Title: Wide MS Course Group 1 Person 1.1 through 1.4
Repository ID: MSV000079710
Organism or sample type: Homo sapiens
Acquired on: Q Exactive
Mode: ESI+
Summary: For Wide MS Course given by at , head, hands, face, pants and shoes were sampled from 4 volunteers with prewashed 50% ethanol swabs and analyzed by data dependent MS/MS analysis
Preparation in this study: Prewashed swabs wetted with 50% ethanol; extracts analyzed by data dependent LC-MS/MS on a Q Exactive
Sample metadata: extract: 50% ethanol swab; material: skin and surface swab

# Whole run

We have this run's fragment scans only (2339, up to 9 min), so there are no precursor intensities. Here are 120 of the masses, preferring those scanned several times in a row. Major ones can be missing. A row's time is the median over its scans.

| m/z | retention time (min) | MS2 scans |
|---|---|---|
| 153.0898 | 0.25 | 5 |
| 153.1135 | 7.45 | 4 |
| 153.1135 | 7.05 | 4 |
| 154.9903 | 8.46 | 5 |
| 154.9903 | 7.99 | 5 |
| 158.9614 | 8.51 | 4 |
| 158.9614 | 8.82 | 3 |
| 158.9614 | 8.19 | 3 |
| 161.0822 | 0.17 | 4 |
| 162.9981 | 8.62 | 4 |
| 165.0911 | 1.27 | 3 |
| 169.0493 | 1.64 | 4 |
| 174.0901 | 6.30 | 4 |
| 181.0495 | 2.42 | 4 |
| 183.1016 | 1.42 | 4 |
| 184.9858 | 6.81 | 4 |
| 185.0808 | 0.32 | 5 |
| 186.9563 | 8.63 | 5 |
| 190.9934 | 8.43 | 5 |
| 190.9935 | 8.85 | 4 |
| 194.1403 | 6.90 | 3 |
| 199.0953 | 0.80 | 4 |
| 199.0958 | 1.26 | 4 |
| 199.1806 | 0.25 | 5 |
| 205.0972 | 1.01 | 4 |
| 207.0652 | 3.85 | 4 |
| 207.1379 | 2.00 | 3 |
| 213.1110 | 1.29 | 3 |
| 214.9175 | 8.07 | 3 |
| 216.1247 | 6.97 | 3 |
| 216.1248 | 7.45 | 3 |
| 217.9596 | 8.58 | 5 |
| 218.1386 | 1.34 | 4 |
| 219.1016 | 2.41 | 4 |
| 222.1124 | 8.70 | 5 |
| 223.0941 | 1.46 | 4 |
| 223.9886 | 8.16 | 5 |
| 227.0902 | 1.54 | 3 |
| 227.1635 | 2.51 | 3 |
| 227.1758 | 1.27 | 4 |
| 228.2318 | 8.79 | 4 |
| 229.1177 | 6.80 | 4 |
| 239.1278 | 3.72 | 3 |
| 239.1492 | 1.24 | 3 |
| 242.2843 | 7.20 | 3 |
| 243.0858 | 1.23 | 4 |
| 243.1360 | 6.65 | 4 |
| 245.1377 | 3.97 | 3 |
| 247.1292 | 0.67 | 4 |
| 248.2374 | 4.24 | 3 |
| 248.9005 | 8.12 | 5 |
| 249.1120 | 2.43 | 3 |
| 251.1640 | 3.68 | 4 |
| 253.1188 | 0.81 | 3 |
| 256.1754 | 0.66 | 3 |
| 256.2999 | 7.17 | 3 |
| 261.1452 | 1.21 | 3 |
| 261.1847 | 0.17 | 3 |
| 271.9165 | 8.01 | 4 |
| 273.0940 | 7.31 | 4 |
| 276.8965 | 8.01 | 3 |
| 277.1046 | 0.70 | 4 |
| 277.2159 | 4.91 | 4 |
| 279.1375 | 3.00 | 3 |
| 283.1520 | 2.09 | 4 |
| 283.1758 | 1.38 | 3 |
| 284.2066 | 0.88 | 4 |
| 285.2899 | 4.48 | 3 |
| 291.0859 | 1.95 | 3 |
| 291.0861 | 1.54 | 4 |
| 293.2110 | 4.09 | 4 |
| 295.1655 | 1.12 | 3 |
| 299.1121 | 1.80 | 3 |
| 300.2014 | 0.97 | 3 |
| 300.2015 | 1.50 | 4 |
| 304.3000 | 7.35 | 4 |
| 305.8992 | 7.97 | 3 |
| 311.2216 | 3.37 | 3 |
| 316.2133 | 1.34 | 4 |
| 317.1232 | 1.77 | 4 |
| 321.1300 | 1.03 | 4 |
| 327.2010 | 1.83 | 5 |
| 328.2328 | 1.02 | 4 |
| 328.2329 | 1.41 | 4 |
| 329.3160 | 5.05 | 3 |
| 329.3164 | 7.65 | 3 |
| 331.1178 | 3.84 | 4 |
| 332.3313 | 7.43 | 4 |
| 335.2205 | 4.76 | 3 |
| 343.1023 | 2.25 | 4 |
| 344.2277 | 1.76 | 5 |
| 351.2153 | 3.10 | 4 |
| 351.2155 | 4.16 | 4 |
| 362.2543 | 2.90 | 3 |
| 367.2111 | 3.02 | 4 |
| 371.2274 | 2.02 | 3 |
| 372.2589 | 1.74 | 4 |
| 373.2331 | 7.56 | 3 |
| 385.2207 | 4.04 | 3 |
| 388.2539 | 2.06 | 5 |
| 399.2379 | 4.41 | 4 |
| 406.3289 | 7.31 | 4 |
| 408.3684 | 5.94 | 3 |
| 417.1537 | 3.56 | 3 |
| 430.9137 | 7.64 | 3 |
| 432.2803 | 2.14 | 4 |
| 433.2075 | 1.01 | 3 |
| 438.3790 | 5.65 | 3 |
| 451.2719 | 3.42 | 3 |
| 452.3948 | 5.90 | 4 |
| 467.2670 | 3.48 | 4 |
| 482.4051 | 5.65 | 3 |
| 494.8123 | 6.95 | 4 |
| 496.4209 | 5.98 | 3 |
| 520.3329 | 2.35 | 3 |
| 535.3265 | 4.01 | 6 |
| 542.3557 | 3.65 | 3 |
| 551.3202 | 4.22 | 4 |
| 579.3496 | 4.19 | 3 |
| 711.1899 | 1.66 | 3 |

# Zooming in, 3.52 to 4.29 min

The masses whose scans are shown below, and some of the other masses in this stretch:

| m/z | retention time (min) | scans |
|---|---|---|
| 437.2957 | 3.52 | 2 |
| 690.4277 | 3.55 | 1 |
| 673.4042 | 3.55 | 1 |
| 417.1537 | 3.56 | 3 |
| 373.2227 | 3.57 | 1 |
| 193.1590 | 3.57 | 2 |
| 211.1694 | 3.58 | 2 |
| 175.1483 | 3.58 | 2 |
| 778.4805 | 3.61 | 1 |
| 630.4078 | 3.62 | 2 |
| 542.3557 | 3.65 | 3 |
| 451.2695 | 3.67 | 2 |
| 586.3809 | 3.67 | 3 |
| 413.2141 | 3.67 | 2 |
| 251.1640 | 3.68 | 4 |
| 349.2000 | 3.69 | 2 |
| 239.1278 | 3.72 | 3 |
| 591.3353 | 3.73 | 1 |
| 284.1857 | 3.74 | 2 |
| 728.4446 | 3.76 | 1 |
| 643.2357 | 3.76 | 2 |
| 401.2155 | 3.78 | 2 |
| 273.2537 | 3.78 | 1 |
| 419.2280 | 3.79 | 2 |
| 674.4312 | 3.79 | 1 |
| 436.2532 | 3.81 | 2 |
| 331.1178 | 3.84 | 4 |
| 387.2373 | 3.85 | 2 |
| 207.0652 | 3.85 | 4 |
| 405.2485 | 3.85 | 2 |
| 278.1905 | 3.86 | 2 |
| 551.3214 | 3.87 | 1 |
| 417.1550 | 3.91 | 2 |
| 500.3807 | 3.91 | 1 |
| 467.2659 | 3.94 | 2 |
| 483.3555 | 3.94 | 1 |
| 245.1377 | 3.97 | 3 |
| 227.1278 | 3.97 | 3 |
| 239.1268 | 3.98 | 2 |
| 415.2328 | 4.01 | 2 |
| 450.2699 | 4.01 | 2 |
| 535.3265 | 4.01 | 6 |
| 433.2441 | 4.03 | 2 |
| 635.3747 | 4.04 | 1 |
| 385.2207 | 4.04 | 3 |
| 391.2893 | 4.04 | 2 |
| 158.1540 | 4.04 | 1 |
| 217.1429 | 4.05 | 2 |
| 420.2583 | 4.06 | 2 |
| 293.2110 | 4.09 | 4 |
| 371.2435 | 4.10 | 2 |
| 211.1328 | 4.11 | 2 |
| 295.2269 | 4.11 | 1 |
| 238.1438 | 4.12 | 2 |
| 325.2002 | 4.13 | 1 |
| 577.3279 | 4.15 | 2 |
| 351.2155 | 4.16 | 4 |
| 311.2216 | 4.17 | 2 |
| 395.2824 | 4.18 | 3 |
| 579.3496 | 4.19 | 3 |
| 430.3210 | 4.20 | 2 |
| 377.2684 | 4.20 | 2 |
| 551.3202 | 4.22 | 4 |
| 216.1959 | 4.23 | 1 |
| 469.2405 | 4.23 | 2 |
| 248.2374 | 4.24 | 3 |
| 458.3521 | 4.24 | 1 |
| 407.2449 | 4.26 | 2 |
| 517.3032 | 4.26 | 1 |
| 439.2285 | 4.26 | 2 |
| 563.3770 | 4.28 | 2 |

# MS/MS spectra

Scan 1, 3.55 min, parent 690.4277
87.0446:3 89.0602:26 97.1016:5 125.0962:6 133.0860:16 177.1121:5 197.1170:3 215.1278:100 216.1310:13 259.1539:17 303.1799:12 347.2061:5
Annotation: Likely formula C31H60O15 ([M+NH4]+, ion C31H64NO15+). Confidence 0.97.
Annotated peaks: 89.0602 C4H9O2+; 97.1016 C7H13+; 125.0962 C8H13O+; 133.0860 C6H13O3+; 177.1121 C8H17O4+; 215.1278 C11H19O4+; 259.1539 C13H23O5+; 303.1799 C15H27O6+; 347.2061 C17H31O7+
Candidates for C31H60O15 [M+NH4]+, with the chance of each: O=C(O)CCCCCCCC(=O)OCCOCCOCCOCCOCCOCCOCCOCCOCCOCCOCCO (in silico): 20%; not listed: 80%

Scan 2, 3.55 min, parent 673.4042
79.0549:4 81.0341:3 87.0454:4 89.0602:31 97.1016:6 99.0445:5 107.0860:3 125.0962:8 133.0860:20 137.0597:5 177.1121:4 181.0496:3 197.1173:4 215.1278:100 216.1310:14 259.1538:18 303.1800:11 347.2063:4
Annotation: Ion formula C31H61O15+; adduct and structure open. Confidence 0.97.
Annotated peaks: 89.0602 C4H9O2+; 97.1016 C7H13+; 99.0445 C5H7O2+; 125.0962 C8H13O+; 133.0860 C6H13O3+; 137.0597 C8H9O2+; 177.1121 C8H17O4+; 215.1278 C11H19O4+; 259.1538 C13H23O5+; 303.1800 C15H27O6+; 347.2063 C17H31O7+

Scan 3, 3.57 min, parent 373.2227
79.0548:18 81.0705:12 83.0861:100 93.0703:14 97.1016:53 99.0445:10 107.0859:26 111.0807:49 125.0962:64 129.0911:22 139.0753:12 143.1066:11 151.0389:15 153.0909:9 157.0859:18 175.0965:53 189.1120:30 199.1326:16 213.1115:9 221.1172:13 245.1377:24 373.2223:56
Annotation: Tentative composition C19H33O7+. Confidence 0.88.
Annotated peaks: 79.0548 C6H7+; 81.0705 C6H9+; 83.0861 C6H11+; 93.0703 C7H9+; 97.1016 C7H13+; 99.0445 C5H7O2+; 107.0859 C8H11+; 111.0807 C7H11O+; 125.0962 C8H13O+; 129.0911 C7H13O2+; 139.0753 C8H11O2+; 143.1066 C8H15O2+; 151.0389 C8H7O3+; 153.0909 C9H13O2+; 157.0859 C8H13O3+; 175.0965 C8H15O4+; 189.1120 C9H17O4+; 199.1326 C11H19O3+; 213.1115 C11H17O4+; 245.1377 C12H21O5+; 373.2223 C19H33O7+ precursor

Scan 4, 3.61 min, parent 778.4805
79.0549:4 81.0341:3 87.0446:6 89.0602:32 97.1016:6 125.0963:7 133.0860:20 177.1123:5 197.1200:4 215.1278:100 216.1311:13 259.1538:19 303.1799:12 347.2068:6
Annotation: Likely formula C35H68O17 ([M+NH4]+, ion C35H72NO17+). Confidence 0.96.
Annotated peaks: 87.0446 C4H7O2+; 89.0602 C4H9O2+; 97.1016 C7H13+; 125.0963 C8H13O+; 133.0860 C6H13O3+; 177.1123 C8H17O4+; 215.1278 C11H19O4+; 259.1538 C13H23O5+; 303.1799 C15H27O6+; 347.2068 C17H31O7+
Candidates for C35H68O17 [M+NH4]+, with the chance of each: O=C(O)CCCCCCCC(=O)OCCOCCOCCOCCOCCOCCOCCOCCOCCOCCOCCOCCOCCO (in silico): 22%; not listed: 78%

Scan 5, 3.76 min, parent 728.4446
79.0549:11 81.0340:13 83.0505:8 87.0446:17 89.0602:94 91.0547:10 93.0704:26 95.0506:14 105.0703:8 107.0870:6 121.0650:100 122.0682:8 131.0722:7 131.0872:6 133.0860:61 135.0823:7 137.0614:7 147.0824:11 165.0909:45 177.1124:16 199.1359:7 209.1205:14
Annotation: Tentatively OCCOCCOCCOCCOCCOCCOCCOCCOCCOCCOCCOCCOCCOCCOc1ccccc1 (C34H62O15, [M+NH4]+). Confidence 0.62. Likely class: Phenol ethers.
Annotated peaks: 79.0549 C6H7+; 81.0340 C5H5O+; 87.0446 C4H7O2+; 89.0602 C4H9O2+; 91.0547 C7H7+; 93.0704 C7H9+; 105.0703 C8H9+; 121.0650 C8H9O+; 133.0860 C6H13O3+; 165.0909 C10H13O2+; 177.1124 C8H17O4+; 209.1205 C15H15N+•
Candidates for C34H62O15 [M+NH4]+, with the chance of each: OCCOCCOCCOCCOCCOCCOCCOCCOCCOCCOCCOCCOCCOCCOc1ccccc1: 62%; not listed: 38%

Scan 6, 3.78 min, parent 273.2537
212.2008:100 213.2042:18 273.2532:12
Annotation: Ion formula C15H33N2O2+; adduct and structure open. Confidence 0.99.
Annotated peaks: 212.2008 C13H26NO+ (C2H7NO lost); 273.2532 C15H33N2O2+ precursor

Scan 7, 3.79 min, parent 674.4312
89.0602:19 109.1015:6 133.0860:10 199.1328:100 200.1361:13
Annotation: Likely formula C31H60O14 ([M+NH4]+, ion C31H64NO14+). Confidence 0.74.
Annotated peaks: 89.0602 C4H9O2+; 109.1015 C8H13+; 133.0860 C6H13O3+; 199.1328 C11H19O3+

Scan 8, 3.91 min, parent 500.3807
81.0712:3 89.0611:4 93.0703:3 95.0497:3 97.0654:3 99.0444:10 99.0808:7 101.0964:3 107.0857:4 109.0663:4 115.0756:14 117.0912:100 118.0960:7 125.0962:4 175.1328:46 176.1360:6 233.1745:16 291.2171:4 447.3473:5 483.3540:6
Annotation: [M+NH4]+ of C24H50O9, probably PPG (8), CC(O)COC(C)COC(C)COC(C)COC(C)COC(C)COC(C)COC(C)CO. Confidence 0.74.
Annotated peaks: 99.0444 C5H7O2+; 99.0808 C6H11O+; 107.0857 C8H11+; 115.0756 C6H11O2+; 117.0912 C6H13O2+; 125.0962 C8H13O+; 175.1328 C9H19O3+; 233.1745 C12H25O4+; 483.3540 C24H51O9+ (NH3 lost)
Candidates for C24H50O9 [M+NH4]+, with the chance of each: PPG (8), CC(O)COC(C)COC(C)COC(C)COC(C)COC(C)COC(C)COC(C)CO: 74%; OCCCOCCCOCCCOCCCOCCCOCCCOCCCOCCCO: 5%; CC(O)COC(C)COC(C)COC(C)COCC(C)OCC(C)OCC(C)OCC(C)O: 4%; not listed: 17%

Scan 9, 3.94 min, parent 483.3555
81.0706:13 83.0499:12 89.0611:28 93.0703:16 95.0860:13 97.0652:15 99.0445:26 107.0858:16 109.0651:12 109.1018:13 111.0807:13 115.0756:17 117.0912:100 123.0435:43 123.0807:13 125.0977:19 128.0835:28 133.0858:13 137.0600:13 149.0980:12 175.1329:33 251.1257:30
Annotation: Elutes with scan 8, and together they fit one molecule, C24H50O9, as [M+NH4]+ there and [M+H]+ here. Without that clue: Low-mass fragments fit 123.0807 C8H11O+, 117.0912 C6H13O2+, 115.0756 C6H11O2+, 111.0807 C7H11O+, 109.1018 C8H13+, 109.0651 C7H9O+, 107.0858 C8H11+, 99.0445 C5H7O2+, 97.0652 C6H9O+, 95.0860 C7H11+, 93.0703 C7H9+, 83.0499 C5H7O+, 81.0706 C6H9+.

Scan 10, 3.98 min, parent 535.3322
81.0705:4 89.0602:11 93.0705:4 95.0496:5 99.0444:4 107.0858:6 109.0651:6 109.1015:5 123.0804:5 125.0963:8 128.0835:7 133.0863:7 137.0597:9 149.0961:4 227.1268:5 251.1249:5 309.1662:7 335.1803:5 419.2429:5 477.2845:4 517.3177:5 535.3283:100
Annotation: Low-mass fragments fit 149.0961 C10H13O+, 133.0863 C6H13O3+, 125.0963 C8H13O+, 123.0804 C8H11O+, 109.1015 C8H13+, 109.0651 C7H9O+, 107.0858 C8H11+, 99.0444 C5H7O2+, 95.0496 C6H7O+, 93.0705 C7H9+, 89.0602 C4H9O2+, 81.0705 C6H9+.

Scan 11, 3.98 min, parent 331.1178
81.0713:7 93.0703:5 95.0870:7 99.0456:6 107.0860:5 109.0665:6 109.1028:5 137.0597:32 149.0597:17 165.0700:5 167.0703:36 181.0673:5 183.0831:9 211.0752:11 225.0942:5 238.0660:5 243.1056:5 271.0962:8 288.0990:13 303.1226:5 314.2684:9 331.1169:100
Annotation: Likely formula C18H18O6 ([M+H]+, ion C18H19O6+). Confidence 0.79.
Annotated peaks: 93.0703 C7H9+; 107.0860 C8H11+; 137.0597 C8H9O2+; 149.0597 C9H9O2+; 165.0700 C13H9+; 167.0703 C9H11O3+; 211.0752 C14H11O2+; 271.0962 C16H15O4+ (C2H4O2 lost); 288.0990 C16H16O5+•; 303.1226 C17H19O5+ (CO lost); 331.1169 C18H19O6+ precursor

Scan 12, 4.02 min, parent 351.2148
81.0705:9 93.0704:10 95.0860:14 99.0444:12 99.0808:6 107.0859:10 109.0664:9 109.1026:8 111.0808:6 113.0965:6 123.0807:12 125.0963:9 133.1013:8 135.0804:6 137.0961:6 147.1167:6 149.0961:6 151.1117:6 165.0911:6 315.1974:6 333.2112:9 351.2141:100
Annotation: Ion formula C18H32NaO5+; adduct and structure open. This ion alone may not settle the call. Confidence 0.96.
Annotated peaks: 81.0705 C6H9+; 93.0704 C7H9+; 95.0860 C7H11+; 99.0444 C5H7O2+; 99.0808 C6H11O+; 107.0859 C8H11+; 111.0808 C7H11O+; 113.0965 C7H13O+; 123.0807 C8H11O+; 125.0963 C8H13O+; 133.1013 C10H13+; 135.0804 C9H11O+; 137.0961 C9H13O+; 147.1167 C11H15+; 149.0961 C10H13O+; 151.1117 C10H15O+; 165.0911 C10H13O2+; 351.2141 C18H32NaO5+ precursor

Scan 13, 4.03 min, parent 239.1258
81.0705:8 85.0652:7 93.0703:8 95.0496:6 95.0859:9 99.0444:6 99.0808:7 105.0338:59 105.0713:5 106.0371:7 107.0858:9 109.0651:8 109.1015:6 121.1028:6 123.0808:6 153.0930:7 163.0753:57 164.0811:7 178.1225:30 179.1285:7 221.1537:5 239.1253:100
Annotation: Likely formula C11H20O4 ([M+Na]+, ion C11H20NaO4+). This ion alone may not settle the call. Confidence 0.90.
Annotated peaks: 81.0705 C6H9+; 85.0652 C5H9O+; 93.0703 C7H9+; 95.0496 C6H7O+; 95.0859 C7H11+; 99.0444 C5H7O2+; 99.0808 C6H11O+; 105.0338 C7H5O+; 107.0858 C8H11+; 109.0651 C7H9O+; 109.1015 C8H13+; 123.0808 C8H11O+; 239.1253 C11H20NaO4+ precursor

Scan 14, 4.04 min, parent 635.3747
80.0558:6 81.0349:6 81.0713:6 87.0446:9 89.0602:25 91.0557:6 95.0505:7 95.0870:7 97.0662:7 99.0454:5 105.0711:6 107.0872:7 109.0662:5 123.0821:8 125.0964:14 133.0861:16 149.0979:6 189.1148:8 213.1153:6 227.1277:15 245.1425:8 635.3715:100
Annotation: Tentative composition C35H51N6O3S+. The call may need more than this one scan. Confidence 0.57.
Annotated peaks: 87.0446 C4H7O2+; 125.0964 C8H13O+; 189.1148 C12H15NO+•; 213.1153 C14H15NO+•; 245.1425 C10H21N4OS+; 635.3715 C35H51N6O3S+ precursor
Candidates for C35H50N6O3S [M+H]+, with the chance of each: CC(C)c1nc(CN(C)C(=O)NC(CCN2CCOCC2)C(=O)NC(CCC(N)Cc2ccccc2)Cc2ccccc2)cs1: 40%; not listed: 60%

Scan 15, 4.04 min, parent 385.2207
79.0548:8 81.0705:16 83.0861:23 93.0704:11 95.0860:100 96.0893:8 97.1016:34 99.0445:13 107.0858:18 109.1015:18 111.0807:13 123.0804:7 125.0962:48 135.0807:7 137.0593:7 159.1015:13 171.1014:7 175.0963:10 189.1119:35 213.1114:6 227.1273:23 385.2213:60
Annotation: Tentative composition C20H33O7+. This ion alone may not settle the call. Confidence 0.73.
Annotated peaks: 79.0548 C6H7+; 81.0705 C6H9+; 83.0861 C6H11+; 93.0704 C7H9+; 95.0860 C7H11+; 97.1016 C7H13+; 99.0445 C5H7O2+; 107.0858 C8H11+; 109.1015 C8H13+; 111.0807 C7H11O+; 123.0804 C8H11O+; 125.0962 C8H13O+; 135.0807 C9H11O+; 137.0593 C8H9O2+; 159.1015 C8H15O3+; 171.1014 C9H15O3+; 175.0963 C8H15O4+; 189.1119 C9H17O4+; 213.1114 C11H17O4+; 227.1273 C12H19O4+; 385.2213 C20H33O7+ precursor

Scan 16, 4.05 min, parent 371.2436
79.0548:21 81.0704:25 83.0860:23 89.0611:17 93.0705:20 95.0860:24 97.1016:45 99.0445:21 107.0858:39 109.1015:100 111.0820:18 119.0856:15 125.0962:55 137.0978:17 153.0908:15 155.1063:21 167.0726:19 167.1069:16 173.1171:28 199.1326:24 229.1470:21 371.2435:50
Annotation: Tentative composition C20H35O6+. This ion alone may not settle the call. Confidence 0.74.
Annotated peaks: 79.0548 C6H7+; 81.0704 C6H9+; 83.0860 C6H11+; 93.0705 C7H9+; 95.0860 C7H11+; 97.1016 C7H13+; 99.0445 C5H7O2+; 107.0858 C8H11+; 109.1015 C8H13+; 119.0856 C9H11+; 125.0962 C8H13O+; 153.0908 C9H13O2+; 155.1063 C9H15O2+; 167.1069 C10H15O2+; 173.1171 C9H17O3+; 199.1326 C11H19O3+; 371.2435 C20H35O6+ precursor

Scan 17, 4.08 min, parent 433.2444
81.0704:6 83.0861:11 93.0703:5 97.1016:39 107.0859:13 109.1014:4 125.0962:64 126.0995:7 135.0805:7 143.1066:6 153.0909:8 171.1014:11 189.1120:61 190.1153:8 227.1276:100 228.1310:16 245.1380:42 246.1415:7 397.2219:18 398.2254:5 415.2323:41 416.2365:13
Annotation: Probably not a sample metabolite as such: magnesium adduct ion, MgC18H39N3O5S+. Confidence 0.54.

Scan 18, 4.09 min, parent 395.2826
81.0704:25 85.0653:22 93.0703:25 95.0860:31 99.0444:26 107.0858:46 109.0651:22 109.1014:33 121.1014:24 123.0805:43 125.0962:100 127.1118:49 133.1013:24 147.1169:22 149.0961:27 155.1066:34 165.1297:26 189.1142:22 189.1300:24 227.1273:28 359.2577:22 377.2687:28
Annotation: Low-mass fragments fit 149.0961 C10H13O+, 147.1169 C11H15+, 133.1013 C10H13+, 127.1118 C8H15O+, 125.0962 C8H13O+, 123.0805 C8H11O+, 121.1014 C9H13+, 109.1014 C8H13+, 109.0651 C7H9O+, 107.0858 C8H11+, 99.0444 C5H7O2+, 95.0860 C7H11+, 93.0703 C7H9+, 85.0653 C5H9O+, 81.0704 C6H9+. Tentative formulas, best first: C20H43O5S+, score 0.19.

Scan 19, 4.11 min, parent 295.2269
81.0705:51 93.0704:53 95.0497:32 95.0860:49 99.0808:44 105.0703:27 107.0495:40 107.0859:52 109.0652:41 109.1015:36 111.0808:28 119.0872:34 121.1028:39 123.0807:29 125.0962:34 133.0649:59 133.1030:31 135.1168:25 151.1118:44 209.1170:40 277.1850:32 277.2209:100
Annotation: Low-mass fragments fit 151.1118 C10H15O+, 135.1168 C10H15+, 125.0962 C8H13O+, 123.0807 C8H11O+, 111.0808 C7H11O+, 109.1015 C8H13+, 109.0652 C7H9O+, 107.0859 C8H11+, 107.0495 C7H7O+, 105.0703 C8H9+, 99.0808 C6H11O+, 95.0860 C7H11+, 95.0497 C6H7O+, 93.0704 C7H9+, 81.0705 C6H9+.

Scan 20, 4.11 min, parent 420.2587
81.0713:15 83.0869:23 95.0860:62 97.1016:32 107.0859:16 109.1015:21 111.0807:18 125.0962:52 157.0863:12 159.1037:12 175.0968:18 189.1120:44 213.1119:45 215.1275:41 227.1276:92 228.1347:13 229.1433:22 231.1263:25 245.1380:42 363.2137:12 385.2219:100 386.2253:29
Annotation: Tentative composition C20H38NO8+. Confidence 0.75.
Annotated peaks: 95.0860 C7H11+; 97.1016 C7H13+; 107.0859 C8H11+; 109.1015 C8H13+; 111.0807 C7H11O+; 125.0962 C8H13O+; 157.0863 C8H13O3+; 159.1037 C11H13N+•; 175.0968 C8H15O4+; 189.1120 C9H17O4+; 213.1119 C11H17O4+; 215.1275 C11H19O4+; 227.1276 C12H19O4+; 229.1433 C12H21O4+; 231.1263 C14H17NO2+•; 245.1380 C12H21O5+; 385.2219 C20H33O7+ (H2O + NH3 lost)

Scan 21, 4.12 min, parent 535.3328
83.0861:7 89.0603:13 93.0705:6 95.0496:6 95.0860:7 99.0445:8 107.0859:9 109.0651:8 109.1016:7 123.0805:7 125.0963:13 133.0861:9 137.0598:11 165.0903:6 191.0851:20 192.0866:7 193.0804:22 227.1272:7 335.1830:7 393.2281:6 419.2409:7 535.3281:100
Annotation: Low-mass fragments fit 133.0861 C6H13O3+, 125.0963 C8H13O+, 123.0805 C8H11O+, 109.1016 C8H13+, 109.0651 C7H9O+, 107.0859 C8H11+, 99.0445 C5H7O2+, 95.0860 C7H11+, 95.0496 C6H7O+, 93.0705 C7H9+, 89.0603 C4H9O2+, 83.0861 C6H11+.

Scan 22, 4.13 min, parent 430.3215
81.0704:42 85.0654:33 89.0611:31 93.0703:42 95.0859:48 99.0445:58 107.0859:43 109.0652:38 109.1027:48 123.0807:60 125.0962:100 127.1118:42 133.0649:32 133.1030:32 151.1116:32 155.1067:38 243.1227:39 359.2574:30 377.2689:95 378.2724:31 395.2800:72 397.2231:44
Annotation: Low-mass fragments fit 155.1067 C9H15O2+, 127.1118 C8H15O+, 125.0962 C8H13O+, 123.0807 C8H11O+, 109.0652 C7H9O+, 107.0859 C8H11+, 99.0445 C5H7O2+, 95.0859 C7H11+, 93.0703 C7H9+, 85.0654 C5H9O+, 81.0704 C6H9+.

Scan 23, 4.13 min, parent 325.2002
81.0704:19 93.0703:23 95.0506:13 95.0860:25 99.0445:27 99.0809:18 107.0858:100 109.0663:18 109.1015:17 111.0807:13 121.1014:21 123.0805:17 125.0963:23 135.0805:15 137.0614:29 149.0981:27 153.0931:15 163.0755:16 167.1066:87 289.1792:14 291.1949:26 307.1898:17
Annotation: A weak lead: FA 18:4;O3, C18H28O5, [M+H]+. Confidence 0.51.
Annotated peaks: 81.0704 C6H9+; 93.0703 C7H9+; 95.0860 C7H11+; 99.0445 C5H7O2+; 99.0809 C6H11O+; 107.0858 C8H11+; 109.1015 C8H13+; 111.0807 C7H11O+; 121.1014 C9H13+; 123.0805 C8H11O+; 125.0963 C8H13O+; 135.0805 C9H11O+; 163.0755 C10H11O2+; 167.1066 C10H15O2+; 289.1792 C18H25O3+ (2 H2O lost); 307.1898 C18H27O4+ (H2O lost)

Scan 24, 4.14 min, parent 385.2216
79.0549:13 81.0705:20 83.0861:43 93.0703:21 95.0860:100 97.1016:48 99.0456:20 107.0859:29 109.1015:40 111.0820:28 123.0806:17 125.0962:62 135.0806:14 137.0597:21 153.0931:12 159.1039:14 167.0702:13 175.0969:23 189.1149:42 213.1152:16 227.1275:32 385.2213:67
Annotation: Tentative composition C20H33O7+. This ion alone may not settle the call. Confidence 0.87.
Annotated peaks: 79.0549 C6H7+; 81.0705 C6H9+; 83.0861 C6H11+; 93.0703 C7H9+; 95.0860 C7H11+; 97.1016 C7H13+; 107.0859 C8H11+; 109.1015 C8H13+; 123.0806 C8H11O+; 125.0962 C8H13O+; 135.0806 C9H11O+; 137.0597 C8H9O2+; 167.0702 C9H11O3+; 175.0969 C8H15O4+; 227.1275 C12H19O4+; 385.2213 C20H33O7+ precursor

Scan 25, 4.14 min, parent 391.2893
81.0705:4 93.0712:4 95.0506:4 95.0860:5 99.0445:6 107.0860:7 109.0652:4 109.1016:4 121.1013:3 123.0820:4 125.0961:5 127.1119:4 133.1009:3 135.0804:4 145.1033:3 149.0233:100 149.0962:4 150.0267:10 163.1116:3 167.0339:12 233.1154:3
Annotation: Low-mass fragments fit 125.0961 C8H13O+, 107.0860 C8H11+, 99.0445 C5H7O2+.

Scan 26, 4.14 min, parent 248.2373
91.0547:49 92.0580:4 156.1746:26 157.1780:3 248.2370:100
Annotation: Tentatively Benzyl-dimethyl-octylammonium, CCCCCCCC[N+](C)(C)Cc1ccccc1 (C17H30N, [M]+). Confidence 0.64. Likely class: Benzene and substituted derivatives.
Annotated peaks: 91.0547 C7H7+; 156.1746 C10H22N+ (C7H8 lost); 248.2370 C17H30N+ precursor
Candidates for C17H30N [M]+, with the chance of each: Benzyl-dimethyl-octylammonium, CCCCCCCC[N+](C)(C)Cc1ccccc1: 64%; not listed: 36%

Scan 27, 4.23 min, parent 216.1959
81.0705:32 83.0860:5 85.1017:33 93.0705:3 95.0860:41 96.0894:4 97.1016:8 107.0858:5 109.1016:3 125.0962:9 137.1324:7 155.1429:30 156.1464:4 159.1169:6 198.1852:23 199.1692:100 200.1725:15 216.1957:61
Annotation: Likely formula C12H25NO2 ([M+H]+, ion C12H26NO2+). Confidence 0.99.
Annotated peaks: 81.0705 C6H9+; 83.0860 C6H11+; 85.1017 C6H13+; 95.0860 C7H11+; 97.1016 C7H13+; 107.0858 C8H11+; 137.1324 C10H17+; 155.1429 C10H19O+ (C2H7NO lost); 198.1852 C12H24NO+ (H2O lost); 199.1692 C12H23O2+ (NH3 lost); 216.1957 C12H26NO2+ precursor
Candidates for C12H25NO2 [M+H]+, with the chance of each: NAE 10:0, CCCCCCCCCC(=O)NCCO: 46%; 2-aminoethyl decanoate, CCCCCCCCCC(=O)OCCN: 6%; not listed: 48%

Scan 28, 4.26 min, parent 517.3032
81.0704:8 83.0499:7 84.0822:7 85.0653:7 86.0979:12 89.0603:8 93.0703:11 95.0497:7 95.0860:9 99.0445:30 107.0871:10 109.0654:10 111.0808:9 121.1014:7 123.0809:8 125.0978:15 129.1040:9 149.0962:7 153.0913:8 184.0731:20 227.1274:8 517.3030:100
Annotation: Low-mass fragments fit 149.0962 C10H13O+, 123.0809 C8H11O+, 121.1014 C9H13+, 111.0808 C7H11O+, 109.0654 C7H9O+, 99.0445 C5H7O2+, 95.0860 C7H11+, 95.0497 C6H7O+, 93.0703 C7H9+, 89.0603 C4H9O2+, 85.0653 C5H9O+, 83.0499 C5H7O+, 81.0704 C6H9+.

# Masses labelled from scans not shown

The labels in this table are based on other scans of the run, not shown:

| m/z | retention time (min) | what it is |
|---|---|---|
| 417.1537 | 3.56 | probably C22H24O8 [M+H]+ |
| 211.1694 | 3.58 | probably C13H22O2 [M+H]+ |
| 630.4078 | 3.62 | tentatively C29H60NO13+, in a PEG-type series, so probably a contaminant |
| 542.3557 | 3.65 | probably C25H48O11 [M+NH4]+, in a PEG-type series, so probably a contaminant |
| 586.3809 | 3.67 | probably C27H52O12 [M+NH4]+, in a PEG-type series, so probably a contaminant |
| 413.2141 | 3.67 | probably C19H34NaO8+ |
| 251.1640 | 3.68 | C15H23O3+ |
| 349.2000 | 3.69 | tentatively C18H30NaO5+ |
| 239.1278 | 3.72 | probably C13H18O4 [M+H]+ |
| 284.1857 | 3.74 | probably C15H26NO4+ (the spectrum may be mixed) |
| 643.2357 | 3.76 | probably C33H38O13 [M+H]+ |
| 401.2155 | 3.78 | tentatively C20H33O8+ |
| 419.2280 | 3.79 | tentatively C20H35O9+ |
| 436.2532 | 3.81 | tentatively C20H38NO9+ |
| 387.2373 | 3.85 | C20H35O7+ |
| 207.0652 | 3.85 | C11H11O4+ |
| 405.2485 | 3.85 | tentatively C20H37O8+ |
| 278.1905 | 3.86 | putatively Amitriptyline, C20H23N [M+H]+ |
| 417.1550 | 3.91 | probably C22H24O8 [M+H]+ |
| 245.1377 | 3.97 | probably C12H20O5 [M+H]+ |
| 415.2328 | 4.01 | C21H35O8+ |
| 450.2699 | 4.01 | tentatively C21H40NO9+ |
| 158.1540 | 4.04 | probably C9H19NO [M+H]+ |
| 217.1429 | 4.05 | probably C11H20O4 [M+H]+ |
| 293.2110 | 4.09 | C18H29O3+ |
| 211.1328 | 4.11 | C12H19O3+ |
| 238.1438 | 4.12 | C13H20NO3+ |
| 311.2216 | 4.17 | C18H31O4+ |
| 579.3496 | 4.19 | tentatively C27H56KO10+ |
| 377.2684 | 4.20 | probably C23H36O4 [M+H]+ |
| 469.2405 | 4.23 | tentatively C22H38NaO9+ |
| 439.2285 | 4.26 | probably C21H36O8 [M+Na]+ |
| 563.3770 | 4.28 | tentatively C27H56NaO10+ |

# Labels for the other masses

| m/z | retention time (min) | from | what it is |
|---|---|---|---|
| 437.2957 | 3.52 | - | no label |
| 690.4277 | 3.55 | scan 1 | probably C31H60O15 [M+NH4]+, in a PEG-type series, so probably a contaminant |
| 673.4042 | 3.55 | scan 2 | C31H61O15+, in a PEG-type series, so probably a contaminant |
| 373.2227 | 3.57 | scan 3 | tentatively C19H33O7+ |
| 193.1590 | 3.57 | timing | probably [M+H-H2O]+ of the molecule that gives 211.1694 (C13H22O2) |
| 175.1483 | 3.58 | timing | probably [M+H-2H2O]+ of the molecule that gives 211.1694 (C13H22O2) |
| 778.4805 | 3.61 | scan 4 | probably C35H68O17 [M+NH4]+, in a PEG-type series, so probably a contaminant |
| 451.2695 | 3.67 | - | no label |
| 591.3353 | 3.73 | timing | probably [M+Na]+ of the molecule that gives 586.3809 (C27H52O12), in a PEG-type series, so probably a contaminant |
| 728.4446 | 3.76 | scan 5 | tentatively OCCOCCOCCOCCOCCOCCOCCOCCOCCOCCOCCOCCOCCOCCOc1ccccc1, C34H62O15 [M+NH4]+, usually a lab contaminant |
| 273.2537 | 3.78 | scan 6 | C15H33N2O2+ |
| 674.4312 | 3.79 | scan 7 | probably C31H60O14 [M+NH4]+ |
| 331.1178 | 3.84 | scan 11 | probably C18H18O6 [M+H]+ |
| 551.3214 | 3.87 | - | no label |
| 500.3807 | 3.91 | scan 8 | likely PPG (8), C24H50O9 [M+NH4]+, usually a lab contaminant |
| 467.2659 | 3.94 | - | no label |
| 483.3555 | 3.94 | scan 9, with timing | probably [M+H]+ of the molecule that gives 500.3807 (likely PPG (8)), usually a lab contaminant |
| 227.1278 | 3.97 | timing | probably [M+H-H2O]+ of the molecule that gives 245.1377 (C12H20O5) |
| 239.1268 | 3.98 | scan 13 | probably C11H20O4 [M+Na]+ |
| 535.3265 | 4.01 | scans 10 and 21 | no label |
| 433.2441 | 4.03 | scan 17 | probably a magnesium adduct ion |
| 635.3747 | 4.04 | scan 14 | tentatively C35H51N6O3S+ |
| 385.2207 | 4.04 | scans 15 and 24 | tentatively C20H33O7+ |
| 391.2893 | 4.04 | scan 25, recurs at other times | no label (perhaps background, or a peak's tail) |
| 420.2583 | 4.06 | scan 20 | tentatively C20H38NO8+ |
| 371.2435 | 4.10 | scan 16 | tentatively C20H35O6+ |
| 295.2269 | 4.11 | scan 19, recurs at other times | no label (perhaps background, or a peak's tail) |
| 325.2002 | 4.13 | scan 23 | tentatively FA 18:4;O3, C18H28O5 [M+H]+ |
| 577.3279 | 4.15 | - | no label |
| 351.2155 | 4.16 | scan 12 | probably C18H32NaO5+ |
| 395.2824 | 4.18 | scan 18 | no label |
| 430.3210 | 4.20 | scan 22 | no label |
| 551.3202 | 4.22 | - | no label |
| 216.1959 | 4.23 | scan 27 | probably C12H25NO2 [M+H]+ |
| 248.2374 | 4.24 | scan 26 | tentatively Benzyl-dimethyl-octylammonium, C17H30N [M]+, usually a lab contaminant |
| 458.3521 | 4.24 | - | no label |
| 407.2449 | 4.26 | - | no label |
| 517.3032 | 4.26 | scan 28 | no label |

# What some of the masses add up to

- At 3.58 min, 3 masses probably come from one molecule, C13H22O2: 211.1694 [M+H]+, 193.1590 [M+H-H2O]+ and 175.1483 [M+H-2H2O]+.
- At 3.67 min, 2 masses probably come from one molecule, C27H52O12, in a PEG-type series, so probably a contaminant: 586.3809 [M+NH4]+ and 591.3353 [M+Na]+.
- At 3.91 min, 2 masses probably come from one molecule, likely PPG (8) (C24H50O9), usually a lab contaminant: 500.3807 [M+NH4]+ and 483.3555 [M+H]+.
- At 3.97 min, 2 masses probably come from one molecule, C12H20O5: 245.1377 [M+H]+ and 227.1278 [M+H-H2O]+.